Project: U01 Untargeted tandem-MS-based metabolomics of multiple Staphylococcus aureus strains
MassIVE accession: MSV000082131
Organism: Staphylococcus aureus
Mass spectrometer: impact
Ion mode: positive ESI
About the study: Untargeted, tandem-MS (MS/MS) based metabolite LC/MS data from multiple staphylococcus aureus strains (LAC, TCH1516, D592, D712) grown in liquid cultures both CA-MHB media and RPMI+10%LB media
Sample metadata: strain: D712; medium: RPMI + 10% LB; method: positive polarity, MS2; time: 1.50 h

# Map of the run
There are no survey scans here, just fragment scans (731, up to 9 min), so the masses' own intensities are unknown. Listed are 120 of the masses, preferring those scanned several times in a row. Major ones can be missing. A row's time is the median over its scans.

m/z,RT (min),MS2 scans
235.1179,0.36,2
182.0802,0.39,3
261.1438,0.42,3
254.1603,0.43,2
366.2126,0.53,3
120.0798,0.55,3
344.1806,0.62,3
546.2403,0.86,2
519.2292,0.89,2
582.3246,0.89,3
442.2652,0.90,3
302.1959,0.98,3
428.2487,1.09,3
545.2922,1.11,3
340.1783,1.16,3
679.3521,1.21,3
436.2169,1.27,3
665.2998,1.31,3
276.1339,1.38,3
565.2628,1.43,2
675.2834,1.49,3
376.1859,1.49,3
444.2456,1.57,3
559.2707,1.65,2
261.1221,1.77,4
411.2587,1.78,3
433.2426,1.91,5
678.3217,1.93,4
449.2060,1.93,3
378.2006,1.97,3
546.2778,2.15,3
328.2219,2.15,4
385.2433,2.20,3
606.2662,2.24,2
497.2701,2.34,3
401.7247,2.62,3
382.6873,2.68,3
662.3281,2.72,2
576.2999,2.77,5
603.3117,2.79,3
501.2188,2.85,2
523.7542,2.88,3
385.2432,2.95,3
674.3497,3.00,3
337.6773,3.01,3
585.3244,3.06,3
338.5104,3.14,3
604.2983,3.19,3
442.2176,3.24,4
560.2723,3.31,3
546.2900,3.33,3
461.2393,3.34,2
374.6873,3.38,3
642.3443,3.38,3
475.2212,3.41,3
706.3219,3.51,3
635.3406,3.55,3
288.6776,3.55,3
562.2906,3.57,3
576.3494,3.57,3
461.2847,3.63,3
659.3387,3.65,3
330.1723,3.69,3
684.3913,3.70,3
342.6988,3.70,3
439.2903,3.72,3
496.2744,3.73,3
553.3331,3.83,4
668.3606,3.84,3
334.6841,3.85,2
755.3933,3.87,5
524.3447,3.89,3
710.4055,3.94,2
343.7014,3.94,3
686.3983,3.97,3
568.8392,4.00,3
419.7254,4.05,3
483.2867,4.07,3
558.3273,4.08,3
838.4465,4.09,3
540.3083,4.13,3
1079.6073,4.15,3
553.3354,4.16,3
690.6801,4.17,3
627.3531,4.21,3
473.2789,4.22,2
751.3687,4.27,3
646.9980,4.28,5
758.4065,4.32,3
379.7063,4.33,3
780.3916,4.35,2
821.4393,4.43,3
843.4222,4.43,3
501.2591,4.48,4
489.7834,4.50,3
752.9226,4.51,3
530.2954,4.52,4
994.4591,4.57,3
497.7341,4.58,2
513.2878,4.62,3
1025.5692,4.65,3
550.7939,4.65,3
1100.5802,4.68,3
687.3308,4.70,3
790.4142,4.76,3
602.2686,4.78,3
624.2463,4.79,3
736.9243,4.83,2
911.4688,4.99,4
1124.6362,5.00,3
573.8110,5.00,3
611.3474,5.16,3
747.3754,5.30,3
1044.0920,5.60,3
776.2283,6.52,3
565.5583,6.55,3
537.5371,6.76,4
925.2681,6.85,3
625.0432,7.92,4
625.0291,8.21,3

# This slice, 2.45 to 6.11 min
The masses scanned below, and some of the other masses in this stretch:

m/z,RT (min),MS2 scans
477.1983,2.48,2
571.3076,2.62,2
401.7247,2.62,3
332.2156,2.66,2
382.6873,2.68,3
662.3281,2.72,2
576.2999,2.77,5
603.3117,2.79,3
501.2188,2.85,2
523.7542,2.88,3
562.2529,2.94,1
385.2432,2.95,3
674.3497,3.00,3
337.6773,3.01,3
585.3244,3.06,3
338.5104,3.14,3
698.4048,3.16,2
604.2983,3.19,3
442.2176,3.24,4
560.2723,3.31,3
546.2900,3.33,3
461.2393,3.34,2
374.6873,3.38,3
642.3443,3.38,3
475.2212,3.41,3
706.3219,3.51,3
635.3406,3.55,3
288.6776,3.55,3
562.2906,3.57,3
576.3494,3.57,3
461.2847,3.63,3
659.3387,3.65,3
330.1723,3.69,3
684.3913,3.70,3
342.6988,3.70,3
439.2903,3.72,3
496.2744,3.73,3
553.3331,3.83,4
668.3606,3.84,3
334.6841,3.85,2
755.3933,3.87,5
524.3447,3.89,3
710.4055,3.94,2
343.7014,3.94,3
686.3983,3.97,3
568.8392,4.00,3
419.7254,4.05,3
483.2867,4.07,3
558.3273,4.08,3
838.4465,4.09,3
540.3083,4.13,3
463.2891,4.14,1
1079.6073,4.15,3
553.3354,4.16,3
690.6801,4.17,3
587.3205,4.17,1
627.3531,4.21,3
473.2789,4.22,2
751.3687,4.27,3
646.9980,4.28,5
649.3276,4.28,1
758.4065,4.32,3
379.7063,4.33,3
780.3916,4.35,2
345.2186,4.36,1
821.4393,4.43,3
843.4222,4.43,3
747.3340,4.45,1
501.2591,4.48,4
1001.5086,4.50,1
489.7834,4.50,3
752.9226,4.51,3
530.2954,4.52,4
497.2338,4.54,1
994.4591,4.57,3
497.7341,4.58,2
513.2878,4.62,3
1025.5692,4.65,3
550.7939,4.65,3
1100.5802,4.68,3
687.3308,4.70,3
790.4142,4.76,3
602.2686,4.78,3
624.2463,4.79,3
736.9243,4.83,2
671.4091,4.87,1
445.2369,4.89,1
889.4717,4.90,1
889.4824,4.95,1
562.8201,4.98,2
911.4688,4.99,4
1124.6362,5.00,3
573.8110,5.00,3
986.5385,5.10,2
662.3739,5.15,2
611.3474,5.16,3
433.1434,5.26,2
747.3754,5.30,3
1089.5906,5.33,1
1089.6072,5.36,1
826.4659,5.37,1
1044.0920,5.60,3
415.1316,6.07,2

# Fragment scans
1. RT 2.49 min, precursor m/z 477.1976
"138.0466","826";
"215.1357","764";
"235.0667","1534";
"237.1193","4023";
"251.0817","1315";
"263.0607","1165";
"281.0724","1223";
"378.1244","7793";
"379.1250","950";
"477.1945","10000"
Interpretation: C20H30N4NaO8+; most likely C20H30N4O8 as [M+Na]+. No structure assigned.
Chance of each structure for C20H30N4O8 [M+Na]+: CC(C)C(NC(=O)C1CCCN1C(=O)C(CCC(=O)O)NC(=O)C1CCC(=O)N1)C(=O)O (in silico) (0.21); something else (0.79)

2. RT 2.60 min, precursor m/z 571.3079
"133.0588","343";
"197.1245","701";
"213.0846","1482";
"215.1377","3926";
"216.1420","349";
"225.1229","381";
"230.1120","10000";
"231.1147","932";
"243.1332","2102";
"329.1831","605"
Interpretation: Peaks explained: 329.1831 C19H25N2O3+, 230.1120 C9H16N3O4+, 215.1377 C10H19N2O3+, 213.0846 C9H13N2O4+, 197.1245 C5H17N4O4+. C25H43N6O9+; most likely C25H42N6O9 as [M+H]+. No structure assigned.
Chance of each structure for C25H42N6O9 [M+H]+: CCC(C)C(NC(=O)C(N)CCC(=O)O)C(=O)NC(C(=O)N1CCCC1C(=O)NC(CC(N)=O)C(=O)O)C(C)C (0.49); something else (0.51)

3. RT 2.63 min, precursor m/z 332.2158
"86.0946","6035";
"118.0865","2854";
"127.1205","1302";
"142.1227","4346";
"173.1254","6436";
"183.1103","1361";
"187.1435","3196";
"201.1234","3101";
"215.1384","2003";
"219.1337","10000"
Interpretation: Fragments: 219.1337 C9H19N2O4+, 187.1435 C9H19N2O2+, 142.1227 C8H16NO+, 86.0946 C5H12N+. C15H30N3O5+; most likely C15H29N3O5 as [M+H]+. No structure assigned.
Chance of each structure for C15H29N3O5 [M+H]+: Leu-Thr-Val, CC(C)CC(N)C(=O)NC(C(=O)NC(C(=O)O)C(C)C)C(C)O (0.07); Ile-Thr-Val, CCC(C)C(N)C(=O)NC(C(=O)NC(C(=O)O)C(C)C)C(C)O (0.05); something else (0.88)

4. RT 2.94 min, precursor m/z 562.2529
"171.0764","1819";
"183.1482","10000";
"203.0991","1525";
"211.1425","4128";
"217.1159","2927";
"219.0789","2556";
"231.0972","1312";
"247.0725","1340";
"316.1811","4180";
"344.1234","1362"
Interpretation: Fragment formulas: 211.1425 C11H19N2O2+, 183.1482 C10H19N2O+. C23H40N5O9S+; most likely C23H39N5O9S as [M+H]+. No structure assigned.

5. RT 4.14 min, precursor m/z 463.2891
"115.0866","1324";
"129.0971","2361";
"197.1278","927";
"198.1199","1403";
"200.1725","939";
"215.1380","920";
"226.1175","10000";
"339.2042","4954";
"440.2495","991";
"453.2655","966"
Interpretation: Low-mass fragments fit 115.0866 C5H11N2O+.

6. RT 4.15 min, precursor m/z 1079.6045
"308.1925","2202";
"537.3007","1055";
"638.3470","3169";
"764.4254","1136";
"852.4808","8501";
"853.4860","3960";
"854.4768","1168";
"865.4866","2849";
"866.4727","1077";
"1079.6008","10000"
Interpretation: C49H83N12O15+; most likely C49H82N12O15 as [M+H]+. No structure assigned. Class: Polypeptides. This scan alone may not settle the call.
Chance of each structure for C49H82N12O15 [M+H]+: CCC(C)C(NC(=O)C(N)CC(N)=O)C(=O)N1CCCC1C(=O)N1CCCC1C(=O)NC(CC(C)C)C(=O)NC(C(=O)NC(CCC(N)=O)C(=O)NC(C(=O)N1CCCC1C(=O)NC(C(=O)O)C(C)C)C(C)O)C(C)O (0.28); something else (0.72)

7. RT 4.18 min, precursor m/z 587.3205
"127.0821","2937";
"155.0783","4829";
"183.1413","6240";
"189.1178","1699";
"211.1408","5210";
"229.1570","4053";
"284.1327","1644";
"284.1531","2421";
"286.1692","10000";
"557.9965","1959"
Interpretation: C29H43N6O7+; most likely C29H42N6O7 as [M+H]+. No structure assigned. This scan alone may not settle the call.

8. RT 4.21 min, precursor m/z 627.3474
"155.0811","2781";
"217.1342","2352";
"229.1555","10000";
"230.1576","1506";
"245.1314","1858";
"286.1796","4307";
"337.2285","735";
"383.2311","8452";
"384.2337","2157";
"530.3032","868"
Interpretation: Assigned product ions: 383.2311 C23H31N2O3+, 286.1796 C18H24NO2+. [M+H]+ of C32H46N6O7; a weak lead is Isoleucine, L-prolyl-phenylalanyl-prolylglycyl-prolyl-, CCC(C)C(NC(=O)C1CCCN1C(=O)CNC(=O)C1CCCN1C(=O)C(Cc1ccccc1)NC(=O)C1CCCN1)C(=O)O or something close to it.

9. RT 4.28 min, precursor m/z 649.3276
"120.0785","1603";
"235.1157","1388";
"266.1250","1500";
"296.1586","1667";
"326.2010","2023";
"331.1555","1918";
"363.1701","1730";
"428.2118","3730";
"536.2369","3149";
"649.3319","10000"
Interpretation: Tentative composition C32H46N6NaO7+. This ion alone may not settle the call.

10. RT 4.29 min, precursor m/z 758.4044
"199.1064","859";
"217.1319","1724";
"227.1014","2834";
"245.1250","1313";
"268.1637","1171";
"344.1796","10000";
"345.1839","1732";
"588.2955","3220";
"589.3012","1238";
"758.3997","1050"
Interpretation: Fragment formulas: 268.1637 C13H22N3O3+, 217.1319 C13H17N2O+. C37H56N7O10+; most likely C37H55N7O10 as [M+H]+. No structure assigned. Class: Carboxylic acids and derivatives.
Chance of each structure for C37H55N7O10 [M+H]+: CC(NC(=O)C(N)C(C)C)C(=O)N1CCCC1C(=O)NC(Cc1ccccc1)C(=O)N1CCCC1C(=O)NC(CCC(=O)O)C(=O)NC(C(=O)O)C(C)C (in silico) (0.22); something else (0.78)

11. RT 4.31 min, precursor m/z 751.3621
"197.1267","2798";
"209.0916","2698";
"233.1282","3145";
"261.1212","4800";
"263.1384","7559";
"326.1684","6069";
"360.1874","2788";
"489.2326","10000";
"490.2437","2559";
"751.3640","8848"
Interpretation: Peaks explained: 326.1684 C15H24N3O5+, 263.1384 C14H19N2O3+. [M+H]+ of C38H50N6O10; probably CC(C)C(NC(=O)C1CCCN1C(=O)C(N)Cc1ccc(O)cc1)C(=O)NC(CCC(=O)O)C(=O)N1CCCC1C(=O)NC(Cc1ccccc1)C(=O)O or a near isomer.

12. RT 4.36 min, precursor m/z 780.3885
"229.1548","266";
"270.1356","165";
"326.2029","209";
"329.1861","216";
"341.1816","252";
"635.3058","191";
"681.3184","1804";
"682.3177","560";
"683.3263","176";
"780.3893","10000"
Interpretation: Elutes with scan 10, and together they fit one molecule, C37H55N7O10, as [M+H]+ there and [M+Na]+ here. So this ion is probably C37H55N7NaO10+.

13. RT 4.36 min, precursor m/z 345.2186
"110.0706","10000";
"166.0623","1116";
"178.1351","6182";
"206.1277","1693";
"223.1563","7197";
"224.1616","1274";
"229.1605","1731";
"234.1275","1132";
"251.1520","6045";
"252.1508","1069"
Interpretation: Likely magnesium adduct ion: MgC13H34N2O5Na+.

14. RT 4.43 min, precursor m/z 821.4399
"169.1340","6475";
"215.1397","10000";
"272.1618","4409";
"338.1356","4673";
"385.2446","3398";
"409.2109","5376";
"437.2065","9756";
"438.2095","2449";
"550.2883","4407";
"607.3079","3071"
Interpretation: C38H61N8O12+; most likely C38H60N8O12 as [M+H]+. No structure assigned.
Chance of each structure for C38H60N8O12 [M+H]+: CC(C)CC(NC(=O)C(NC(=O)C1CCCN1C(=O)C(CCC(=O)O)NC(=O)C1CCC(=O)N1)C(C)C)C(=O)NCC(=O)N1CCCC1C(=O)NC(C(=O)O)C(C)C (in silico) (0.20); something else (0.80)

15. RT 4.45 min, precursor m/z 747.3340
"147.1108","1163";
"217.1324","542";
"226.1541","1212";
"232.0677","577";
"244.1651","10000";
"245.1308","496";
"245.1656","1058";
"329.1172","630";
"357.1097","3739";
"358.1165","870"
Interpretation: Tentative composition C30H51N8O12S+. The call may need more than this one scan.

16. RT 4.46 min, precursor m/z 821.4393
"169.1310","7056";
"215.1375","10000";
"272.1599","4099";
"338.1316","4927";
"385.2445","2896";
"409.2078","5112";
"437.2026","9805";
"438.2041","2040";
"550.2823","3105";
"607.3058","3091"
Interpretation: C38H61N8O12+; most likely C38H60N8O12 as [M+H]+. No structure assigned. Class: Polypeptides.
Chance of each structure for C38H60N8O12 [M+H]+: CC(C)CC(NC(=O)C(NC(=O)C1CCCN1C(=O)C(CCC(=O)O)NC(=O)C1CCC(=O)N1)C(C)C)C(=O)NCC(=O)N1CCCC1C(=O)NC(C(=O)O)C(C)C (in silico) (0.20); something else (0.80)

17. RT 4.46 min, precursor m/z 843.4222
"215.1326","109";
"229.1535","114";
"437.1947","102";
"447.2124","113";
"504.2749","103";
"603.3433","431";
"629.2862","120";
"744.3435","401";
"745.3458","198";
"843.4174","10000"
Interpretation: Elutes with scan 14, and the two masses fit one molecule, C38H60N8O12, as [M+H]+ there and [M+Na]+ here. That would make the ion C38H60N8NaO12+.

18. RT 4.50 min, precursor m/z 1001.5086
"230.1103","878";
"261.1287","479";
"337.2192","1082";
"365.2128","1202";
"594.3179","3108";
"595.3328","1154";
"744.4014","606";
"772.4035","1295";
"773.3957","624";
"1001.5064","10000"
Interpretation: [M+H]+ of C50H68N10O12; a weak lead is CCC(C)C(NC(=O)C1CCCN1C(=O)CNC(=O)C1CCCN1C(=O)C(Cc1ccccc1)NC(=O)C1CCCN1C(=O)C(N)Cc1ccc(O)cc1)C(=O)N1CCCC1C(=O)NC(CC(N)=O)C(=O)O or something close to it.
Chance of each structure for C50H68N10O12 [M+H]+: CCC(C)C(NC(=O)C1CCCN1C(=O)CNC(=O)C1CCCN1C(=O)C(Cc1ccccc1)NC(=O)C1CCCN1C(=O)C(N)Cc1ccc(O)cc1)C(=O)N1CCCC1C(=O)NC(CC(N)=O)C(=O)O (0.25); something else (0.75)

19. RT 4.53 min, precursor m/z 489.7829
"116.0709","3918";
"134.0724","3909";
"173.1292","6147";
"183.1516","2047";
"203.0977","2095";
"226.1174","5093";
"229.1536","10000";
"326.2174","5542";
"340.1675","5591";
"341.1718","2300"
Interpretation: Low-mass fragments fit 116.0709 C5H10NO2+.

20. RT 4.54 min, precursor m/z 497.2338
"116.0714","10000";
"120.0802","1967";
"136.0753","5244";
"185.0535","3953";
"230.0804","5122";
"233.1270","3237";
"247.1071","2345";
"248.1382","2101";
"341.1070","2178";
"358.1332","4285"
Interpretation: Low-mass fragments fit 120.0802 C8H10N+. Commonly read as 120.0802 (phenylalanine immonium), though other structures fit.

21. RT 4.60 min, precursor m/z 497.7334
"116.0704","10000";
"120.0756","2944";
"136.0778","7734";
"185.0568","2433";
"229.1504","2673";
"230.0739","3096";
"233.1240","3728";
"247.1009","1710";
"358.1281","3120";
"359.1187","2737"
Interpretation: Low-mass fragments fit 116.0704 C5H10NO2+.

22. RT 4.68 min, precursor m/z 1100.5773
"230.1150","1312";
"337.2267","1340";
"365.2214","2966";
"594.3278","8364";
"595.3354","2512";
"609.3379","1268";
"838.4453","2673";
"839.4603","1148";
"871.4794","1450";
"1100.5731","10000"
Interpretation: Ion formula C55H78N11O13+; adduct and structure open. Class: Carboxylic acids and derivatives.

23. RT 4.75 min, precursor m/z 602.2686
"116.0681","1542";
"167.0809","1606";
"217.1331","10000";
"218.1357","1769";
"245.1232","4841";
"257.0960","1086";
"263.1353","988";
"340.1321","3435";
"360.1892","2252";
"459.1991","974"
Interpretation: Assigned ions: 459.1991 C26H27N4O4+, 245.1232 C9H17N4O4+, 217.1331 C13H17N2O+, 167.0809 C8H11N2O2+. C29H40N5O7S+; most likely C29H39N5O7S as [M+H]+. No structure assigned.
Chance of each structure for C29H39N5O7S [M+H]+: CSCCC(NC(=O)C1CCC(=O)N1)C(=O)N1CCCC1C(=O)NC(Cc1ccccc1)C(=O)N1CCCC1C(=O)O (in silico) (0.22); something else (0.78)

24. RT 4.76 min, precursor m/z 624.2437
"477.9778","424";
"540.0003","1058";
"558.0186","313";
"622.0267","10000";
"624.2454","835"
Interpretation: Comes out with scan 23, and together they fit one molecule, C29H39N5O7S, as [M+H]+ there and [M+Na]+ here. The ion is then C29H39N5NaO7S+.

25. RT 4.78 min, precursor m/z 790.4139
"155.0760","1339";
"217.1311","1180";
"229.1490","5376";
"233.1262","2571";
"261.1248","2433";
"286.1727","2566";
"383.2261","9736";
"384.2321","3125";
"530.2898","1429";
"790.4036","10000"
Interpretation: Fragments: 261.1248 C19H17O+, 233.1262 C13H17N2O2+. [M+H]+ of C41H55N7O9; a weak lead is CCC(C)C(NC(=O)C1CCCN1C(=O)CNC(=O)C1CCCN1C(=O)C(Cc1ccccc1)NC(=O)C1CCCN1C(=O)C(N)Cc1ccc(O)cc1)C(=O)O or something close to it.

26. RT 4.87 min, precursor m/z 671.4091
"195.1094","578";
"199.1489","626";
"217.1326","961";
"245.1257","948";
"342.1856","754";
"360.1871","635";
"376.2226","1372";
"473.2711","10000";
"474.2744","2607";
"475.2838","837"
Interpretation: Fragment formulas: 342.1856 C24H24NO+, 217.1326 C13H17N2O+. [M+H]+ of C35H54N6O7; a weak lead is CC(C)CC(NC(=O)C(Cc1ccccc1)NC(=O)C1CCCN1C(=O)C1CCCN1C(=O)C(NC(=O)C(N)C(C)C)C(C)C)C(=O)O or something close to it. Class: Polypeptides.

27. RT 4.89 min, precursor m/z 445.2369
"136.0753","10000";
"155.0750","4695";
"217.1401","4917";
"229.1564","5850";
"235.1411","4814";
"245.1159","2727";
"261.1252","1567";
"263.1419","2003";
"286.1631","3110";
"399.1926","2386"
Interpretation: Mass differences fit C2H6O to 399.1926.

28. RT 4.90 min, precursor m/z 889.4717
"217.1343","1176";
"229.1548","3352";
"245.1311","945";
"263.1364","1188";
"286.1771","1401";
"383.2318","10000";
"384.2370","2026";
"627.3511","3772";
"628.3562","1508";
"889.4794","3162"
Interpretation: [M+H]+ of C46H64N8O10; a weak lead is CCC(C)C(NC(=O)C1CCCN1C(=O)CNC(=O)C1CCCN1C(=O)C(Cc1ccccc1)NC(=O)C1CCCN1C(=O)C(Cc1ccc(O)cc1)NC(=O)C(N)C(C)C)C(=O)O or something close to it. Class: Carboxylic acids and derivatives.
Chance of each structure for C46H64N8O10 [M+H]+: CCC(C)C(NC(=O)C1CCCN1C(=O)CNC(=O)C1CCCN1C(=O)C(Cc1ccccc1)NC(=O)C1CCCN1C(=O)C(Cc1ccc(O)cc1)NC(=O)C(N)C(C)C)C(=O)O (0.38); something else (0.62)

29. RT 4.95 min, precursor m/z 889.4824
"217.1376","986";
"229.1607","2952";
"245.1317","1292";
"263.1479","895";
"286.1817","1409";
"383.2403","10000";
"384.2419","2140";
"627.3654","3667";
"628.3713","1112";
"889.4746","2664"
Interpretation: [M+H]+ of C46H64N8O10; a weak lead is CCC(C)C(NC(=O)C1CCCN1C(=O)CNC(=O)C1CCCN1C(=O)C(Cc1ccccc1)NC(=O)C1CCCN1C(=O)C(Cc1ccc(O)cc1)NC(=O)C(N)C(C)C)C(=O)O or something close to it. This scan alone may not settle the call.
Chance of each structure for C46H64N8O10 [M+H]+: CCC(C)C(NC(=O)C1CCCN1C(=O)CNC(=O)C1CCCN1C(=O)C(Cc1ccccc1)NC(=O)C1CCCN1C(=O)C(Cc1ccc(O)cc1)NC(=O)C(N)C(C)C)C(=O)O (0.34); something else (0.66)

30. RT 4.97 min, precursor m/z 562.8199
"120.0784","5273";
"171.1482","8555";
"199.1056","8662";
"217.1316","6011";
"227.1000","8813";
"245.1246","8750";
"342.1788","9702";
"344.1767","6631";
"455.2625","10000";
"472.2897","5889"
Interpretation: Not annotated.

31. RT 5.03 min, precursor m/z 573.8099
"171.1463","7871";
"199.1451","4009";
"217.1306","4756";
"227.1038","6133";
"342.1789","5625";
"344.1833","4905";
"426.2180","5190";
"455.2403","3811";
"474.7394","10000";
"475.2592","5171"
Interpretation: No confident match or formula.

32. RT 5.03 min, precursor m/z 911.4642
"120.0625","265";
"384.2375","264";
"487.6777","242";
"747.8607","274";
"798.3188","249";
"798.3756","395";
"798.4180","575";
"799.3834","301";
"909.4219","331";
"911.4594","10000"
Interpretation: Comes out with scan 29, and the two masses fit one molecule, C46H64N8O10, as [M+H]+ there and [M+Na]+ here. That would make the ion C46H64N8NaO10+.

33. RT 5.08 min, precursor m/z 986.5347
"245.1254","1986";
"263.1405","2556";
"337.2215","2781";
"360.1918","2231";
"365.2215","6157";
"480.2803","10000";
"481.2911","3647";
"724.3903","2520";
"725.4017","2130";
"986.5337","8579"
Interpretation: Tentative composition C51H72N9O11+.
Chance of each structure for C51H71N9O11 [M+H]+: CCC(C)C(NC(=O)C1CCCN1C(=O)CNC(=O)C1CCCN1C(=O)C(Cc1ccccc1)NC(=O)C1CCCN1C(=O)C(Cc1ccc(O)cc1)NC(=O)C(N)C(C)C)C(=O)N1CCCC1C(=O)O (0.15); something else (0.85)

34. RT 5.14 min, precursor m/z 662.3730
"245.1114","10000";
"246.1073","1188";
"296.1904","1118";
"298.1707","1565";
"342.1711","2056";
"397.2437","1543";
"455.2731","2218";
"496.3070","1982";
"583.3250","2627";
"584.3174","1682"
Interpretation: Unassigned.

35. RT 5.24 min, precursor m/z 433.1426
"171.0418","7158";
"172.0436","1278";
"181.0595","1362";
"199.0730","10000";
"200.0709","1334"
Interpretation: Assigned ions: 200.0709 C12H10NO2+, 181.0595 C8H9N2O3+. Tentatively CCOc1ccc2ccccc2c1C(=O)NC(C(=O)O)C1NC(C(=O)O)C(C)(C)S1 (C21H24N2O6S, [M+H]+).
Chance of each structure for C21H24N2O6S [M+H]+: CCOc1ccc2ccccc2c1C(=O)NC(C(=O)O)C1NC(C(=O)O)C(C)(C)S1 (0.67); something else (0.33)

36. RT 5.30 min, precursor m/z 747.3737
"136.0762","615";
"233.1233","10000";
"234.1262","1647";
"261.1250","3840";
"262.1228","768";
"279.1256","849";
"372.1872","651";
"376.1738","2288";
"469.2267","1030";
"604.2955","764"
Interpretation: C39H51N6O9+; most likely C39H50N6O9 as [M+H]+. No structure assigned. This scan alone may not settle the call.
Chance of each structure for C39H50N6O9 [M+H]+: CC(C)CC(NC(=O)C(Cc1ccccc1)NC(=O)C1CCC(=O)N1)C(=O)N1CCCC1C(=O)NC(Cc1ccc(O)cc1)C(=O)N1CCCC1C(=O)O (in silico) (0.14); something else (0.86)

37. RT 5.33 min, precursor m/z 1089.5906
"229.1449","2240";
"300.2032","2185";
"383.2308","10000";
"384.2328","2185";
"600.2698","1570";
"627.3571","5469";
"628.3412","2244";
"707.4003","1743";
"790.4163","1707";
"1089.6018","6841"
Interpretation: Tentative composition C55H81N10O13+. This scan alone may not settle the call.
Chance of each structure for C55H80N10O13 [M+H]+: CCC(C)C(NC(=O)C1CCCN1C(=O)CNC(=O)C1CCCN1C(=O)C(Cc1ccccc1)NC(=O)C1CCCN1C(=O)C(Cc1ccc(O)cc1)NC(=O)C(NC(=O)C(CC(C)C)NC(=O)C(N)CO)C(C)C)C(=O)O (0.11); something else (0.89)

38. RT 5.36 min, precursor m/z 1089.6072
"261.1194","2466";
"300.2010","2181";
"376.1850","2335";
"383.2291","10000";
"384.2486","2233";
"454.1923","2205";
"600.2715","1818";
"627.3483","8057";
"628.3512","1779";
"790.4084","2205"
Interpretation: C55H81N10O13+; most likely C55H80N10O13 as [M+H]+. No structure assigned. This scan alone may not settle the call.

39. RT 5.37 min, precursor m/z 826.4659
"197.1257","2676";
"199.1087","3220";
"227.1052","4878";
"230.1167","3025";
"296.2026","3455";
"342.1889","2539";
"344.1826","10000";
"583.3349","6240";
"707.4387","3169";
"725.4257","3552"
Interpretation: Tentative composition C42H64N7O10+. This scan alone may not settle the call.

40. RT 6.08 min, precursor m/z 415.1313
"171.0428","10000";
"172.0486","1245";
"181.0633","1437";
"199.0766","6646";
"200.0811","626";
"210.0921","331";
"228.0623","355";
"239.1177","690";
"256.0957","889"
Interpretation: [M+H]+ of nafcillin (C21H22N2O5S); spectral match. CCOc1ccc2ccccc2c1C(=O)NC1C(=O)N2C1SC(C)(C)C2C(=O)O

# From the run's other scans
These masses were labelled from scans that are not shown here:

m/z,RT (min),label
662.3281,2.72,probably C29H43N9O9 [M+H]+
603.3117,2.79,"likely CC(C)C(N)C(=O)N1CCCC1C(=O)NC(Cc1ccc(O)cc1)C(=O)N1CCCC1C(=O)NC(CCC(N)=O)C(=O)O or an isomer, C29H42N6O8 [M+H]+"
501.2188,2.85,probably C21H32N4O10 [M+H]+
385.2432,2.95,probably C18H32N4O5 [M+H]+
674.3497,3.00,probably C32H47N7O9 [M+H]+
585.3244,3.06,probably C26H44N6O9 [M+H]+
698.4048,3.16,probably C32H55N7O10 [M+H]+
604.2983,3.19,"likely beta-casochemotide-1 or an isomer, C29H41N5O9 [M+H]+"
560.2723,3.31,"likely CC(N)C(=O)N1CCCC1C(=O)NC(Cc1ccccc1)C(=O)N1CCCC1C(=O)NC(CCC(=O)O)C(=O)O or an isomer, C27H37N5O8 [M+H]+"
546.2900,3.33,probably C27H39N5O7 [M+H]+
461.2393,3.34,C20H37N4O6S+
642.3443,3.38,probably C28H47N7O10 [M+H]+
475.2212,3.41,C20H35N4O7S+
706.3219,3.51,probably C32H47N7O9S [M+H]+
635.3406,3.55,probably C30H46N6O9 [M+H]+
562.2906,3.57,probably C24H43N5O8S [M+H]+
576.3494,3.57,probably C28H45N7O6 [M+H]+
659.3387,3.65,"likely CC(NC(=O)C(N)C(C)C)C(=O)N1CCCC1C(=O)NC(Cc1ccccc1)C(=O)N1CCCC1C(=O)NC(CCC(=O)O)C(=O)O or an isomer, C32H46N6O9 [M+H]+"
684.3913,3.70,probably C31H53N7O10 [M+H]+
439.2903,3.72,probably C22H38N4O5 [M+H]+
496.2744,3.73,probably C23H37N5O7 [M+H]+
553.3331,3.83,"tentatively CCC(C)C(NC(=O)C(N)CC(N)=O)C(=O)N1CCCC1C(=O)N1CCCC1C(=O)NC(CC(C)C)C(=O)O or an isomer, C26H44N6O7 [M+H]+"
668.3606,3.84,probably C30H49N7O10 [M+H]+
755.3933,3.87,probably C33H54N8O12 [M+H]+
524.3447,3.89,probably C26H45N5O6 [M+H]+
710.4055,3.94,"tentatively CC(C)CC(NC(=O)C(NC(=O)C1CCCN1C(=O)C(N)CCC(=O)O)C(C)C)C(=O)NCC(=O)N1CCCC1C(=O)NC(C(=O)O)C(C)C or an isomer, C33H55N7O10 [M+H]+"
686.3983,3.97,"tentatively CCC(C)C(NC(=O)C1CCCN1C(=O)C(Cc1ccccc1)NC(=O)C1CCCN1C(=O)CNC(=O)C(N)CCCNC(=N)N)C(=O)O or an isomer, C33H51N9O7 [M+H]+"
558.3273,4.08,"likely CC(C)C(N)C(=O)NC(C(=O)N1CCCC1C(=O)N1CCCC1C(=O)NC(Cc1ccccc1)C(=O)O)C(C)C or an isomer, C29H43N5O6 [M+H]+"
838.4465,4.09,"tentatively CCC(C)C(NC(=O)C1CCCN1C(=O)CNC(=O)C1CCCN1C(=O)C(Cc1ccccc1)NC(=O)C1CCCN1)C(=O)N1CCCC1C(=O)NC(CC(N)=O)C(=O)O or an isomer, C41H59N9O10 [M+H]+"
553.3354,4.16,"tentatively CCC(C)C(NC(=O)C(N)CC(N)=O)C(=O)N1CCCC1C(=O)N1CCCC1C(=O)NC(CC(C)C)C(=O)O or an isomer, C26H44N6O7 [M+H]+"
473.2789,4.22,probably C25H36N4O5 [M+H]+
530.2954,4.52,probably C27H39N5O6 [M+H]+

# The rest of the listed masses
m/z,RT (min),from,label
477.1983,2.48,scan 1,probably C20H30N4O8 [M+Na]+
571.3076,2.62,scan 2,probably C25H42N6O9 [M+H]+
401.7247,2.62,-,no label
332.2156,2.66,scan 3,probably C15H29N3O5 [M+H]+
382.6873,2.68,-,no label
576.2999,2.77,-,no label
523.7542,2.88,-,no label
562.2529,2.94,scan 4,probably C23H39N5O9S [M+H]+
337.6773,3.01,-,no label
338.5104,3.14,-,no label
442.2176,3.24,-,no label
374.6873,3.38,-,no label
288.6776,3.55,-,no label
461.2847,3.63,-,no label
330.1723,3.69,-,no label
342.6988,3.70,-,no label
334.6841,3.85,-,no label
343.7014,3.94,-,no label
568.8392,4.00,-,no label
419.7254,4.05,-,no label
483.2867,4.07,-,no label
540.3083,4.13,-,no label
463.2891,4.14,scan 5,no label
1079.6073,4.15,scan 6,probably C49H82N12O15 [M+H]+
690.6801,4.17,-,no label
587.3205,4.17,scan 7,probably C29H42N6O7 [M+H]+
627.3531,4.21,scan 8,"tentatively Isoleucine, L-prolyl-phenylalanyl-prolylglycyl-prolyl- or an isomer, C32H46N6O7 [M+H]+"
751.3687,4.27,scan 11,"likely CC(C)C(NC(=O)C1CCCN1C(=O)C(N)Cc1ccc(O)cc1)C(=O)NC(CCC(=O)O)C(=O)N1CCCC1C(=O)NC(Cc1ccccc1)C(=O)O or an isomer, C38H50N6O10 [M+H]+"
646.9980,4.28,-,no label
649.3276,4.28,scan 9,tentatively C32H46N6NaO7+
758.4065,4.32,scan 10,probably C37H55N7O10 [M+H]+
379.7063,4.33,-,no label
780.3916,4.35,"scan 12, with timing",probably [M+Na]+ of the molecule that gives 758.4065 (C37H55N7O10)
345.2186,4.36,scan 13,probably a magnesium adduct ion
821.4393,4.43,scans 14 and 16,probably C38H60N8O12 [M+H]+
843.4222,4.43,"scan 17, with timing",probably [M+Na]+ of the molecule that gives 821.4393 (C38H60N8O12)
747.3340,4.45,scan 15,tentatively C30H51N8O12S+
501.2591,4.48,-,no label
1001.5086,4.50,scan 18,"tentatively CCC(C)C(NC(=O)C1CCCN1C(=O)CNC(=O)C1CCCN1C(=O)C(Cc1ccccc1)NC(=O)C1CCCN1C(=O)C(N)Cc1ccc(O)cc1)C(=O)N1CCCC1C(=O)NC(CC(N)=O)C(=O)O or an isomer, C50H68N10O12 [M+H]+"
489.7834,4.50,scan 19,no label
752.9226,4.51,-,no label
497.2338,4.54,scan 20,no label
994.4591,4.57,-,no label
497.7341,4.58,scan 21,no label
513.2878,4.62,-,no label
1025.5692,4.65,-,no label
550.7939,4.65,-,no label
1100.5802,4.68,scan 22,C55H78N11O13+
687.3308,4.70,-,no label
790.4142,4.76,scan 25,"tentatively CCC(C)C(NC(=O)C1CCCN1C(=O)CNC(=O)C1CCCN1C(=O)C(Cc1ccccc1)NC(=O)C1CCCN1C(=O)C(N)Cc1ccc(O)cc1)C(=O)O or an isomer, C41H55N7O9 [M+H]+"
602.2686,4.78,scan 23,probably C29H39N5O7S [M+H]+
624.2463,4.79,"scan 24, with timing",probably [M+Na]+ of the molecule that gives 602.2686 (C29H39N5O7S)
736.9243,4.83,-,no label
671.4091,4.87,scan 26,"tentatively CC(C)CC(NC(=O)C(Cc1ccccc1)NC(=O)C1CCCN1C(=O)C1CCCN1C(=O)C(NC(=O)C(N)C(C)C)C(C)C)C(=O)O or an isomer, C35H54N6O7 [M+H]+"
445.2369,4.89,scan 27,no label
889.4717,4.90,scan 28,"tentatively CCC(C)C(NC(=O)C1CCCN1C(=O)CNC(=O)C1CCCN1C(=O)C(Cc1ccccc1)NC(=O)C1CCCN1C(=O)C(Cc1ccc(O)cc1)NC(=O)C(N)C(C)C)C(=O)O or an isomer, C46H64N8O10 [M+H]+"
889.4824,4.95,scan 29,"tentatively CCC(C)C(NC(=O)C1CCCN1C(=O)CNC(=O)C1CCCN1C(=O)C(Cc1ccccc1)NC(=O)C1CCCN1C(=O)C(Cc1ccc(O)cc1)NC(=O)C(N)C(C)C)C(=O)O or an isomer, C46H64N8O10 [M+H]+"
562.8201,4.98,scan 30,no label
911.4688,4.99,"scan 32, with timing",probably [M+Na]+ of the molecule that gives 889.4824 (C46H64N8O10)
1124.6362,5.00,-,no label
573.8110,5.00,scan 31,no label
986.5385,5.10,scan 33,tentatively C51H72N9O11+
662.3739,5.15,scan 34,no label
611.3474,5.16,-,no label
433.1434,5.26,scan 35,"tentatively CCOc1ccc2ccccc2c1C(=O)NC(C(=O)O)C1NC(C(=O)O)C(C)(C)S1, C21H24N2O6S [M+H]+"
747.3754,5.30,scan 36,probably C39H50N6O9 [M+H]+
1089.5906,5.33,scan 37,tentatively C55H81N10O13+
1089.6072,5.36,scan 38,probably C55H80N10O13 [M+H]+
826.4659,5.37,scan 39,tentatively C42H64N7O10+
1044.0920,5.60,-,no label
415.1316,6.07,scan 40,"putatively nafcillin, C21H22N2O5S [M+H]+"

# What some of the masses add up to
- At 4.32 min, 2 masses probably come from one molecule, C37H55N7O10: 758.4065 [M+H]+ and 780.3916 [M+Na]+.
- At 4.43 min, 2 masses probably come from one molecule, C38H60N8O12: 821.4393 [M+H]+ and 843.4222 [M+Na]+.
- At 4.78 min, 2 masses probably come from one molecule, C29H39N5O7S: 602.2686 [M+H]+ and 624.2463 [M+Na]+.
- At 4.95 min, 2 masses probably come from one molecule, tentatively CCC(C)C(NC(=O)C1CCCN1C(=O)CNC(=O)C1CCCN1C(=O)C(Cc1ccccc1)NC(=O)C1CCCN1C(=O)C(Cc1ccc(O)cc1)NC(=O)C(N)C(C)C)C(=O)O or an isomer (C46H64N8O10): 889.4824 [M+H]+ and 911.4688 [M+Na]+.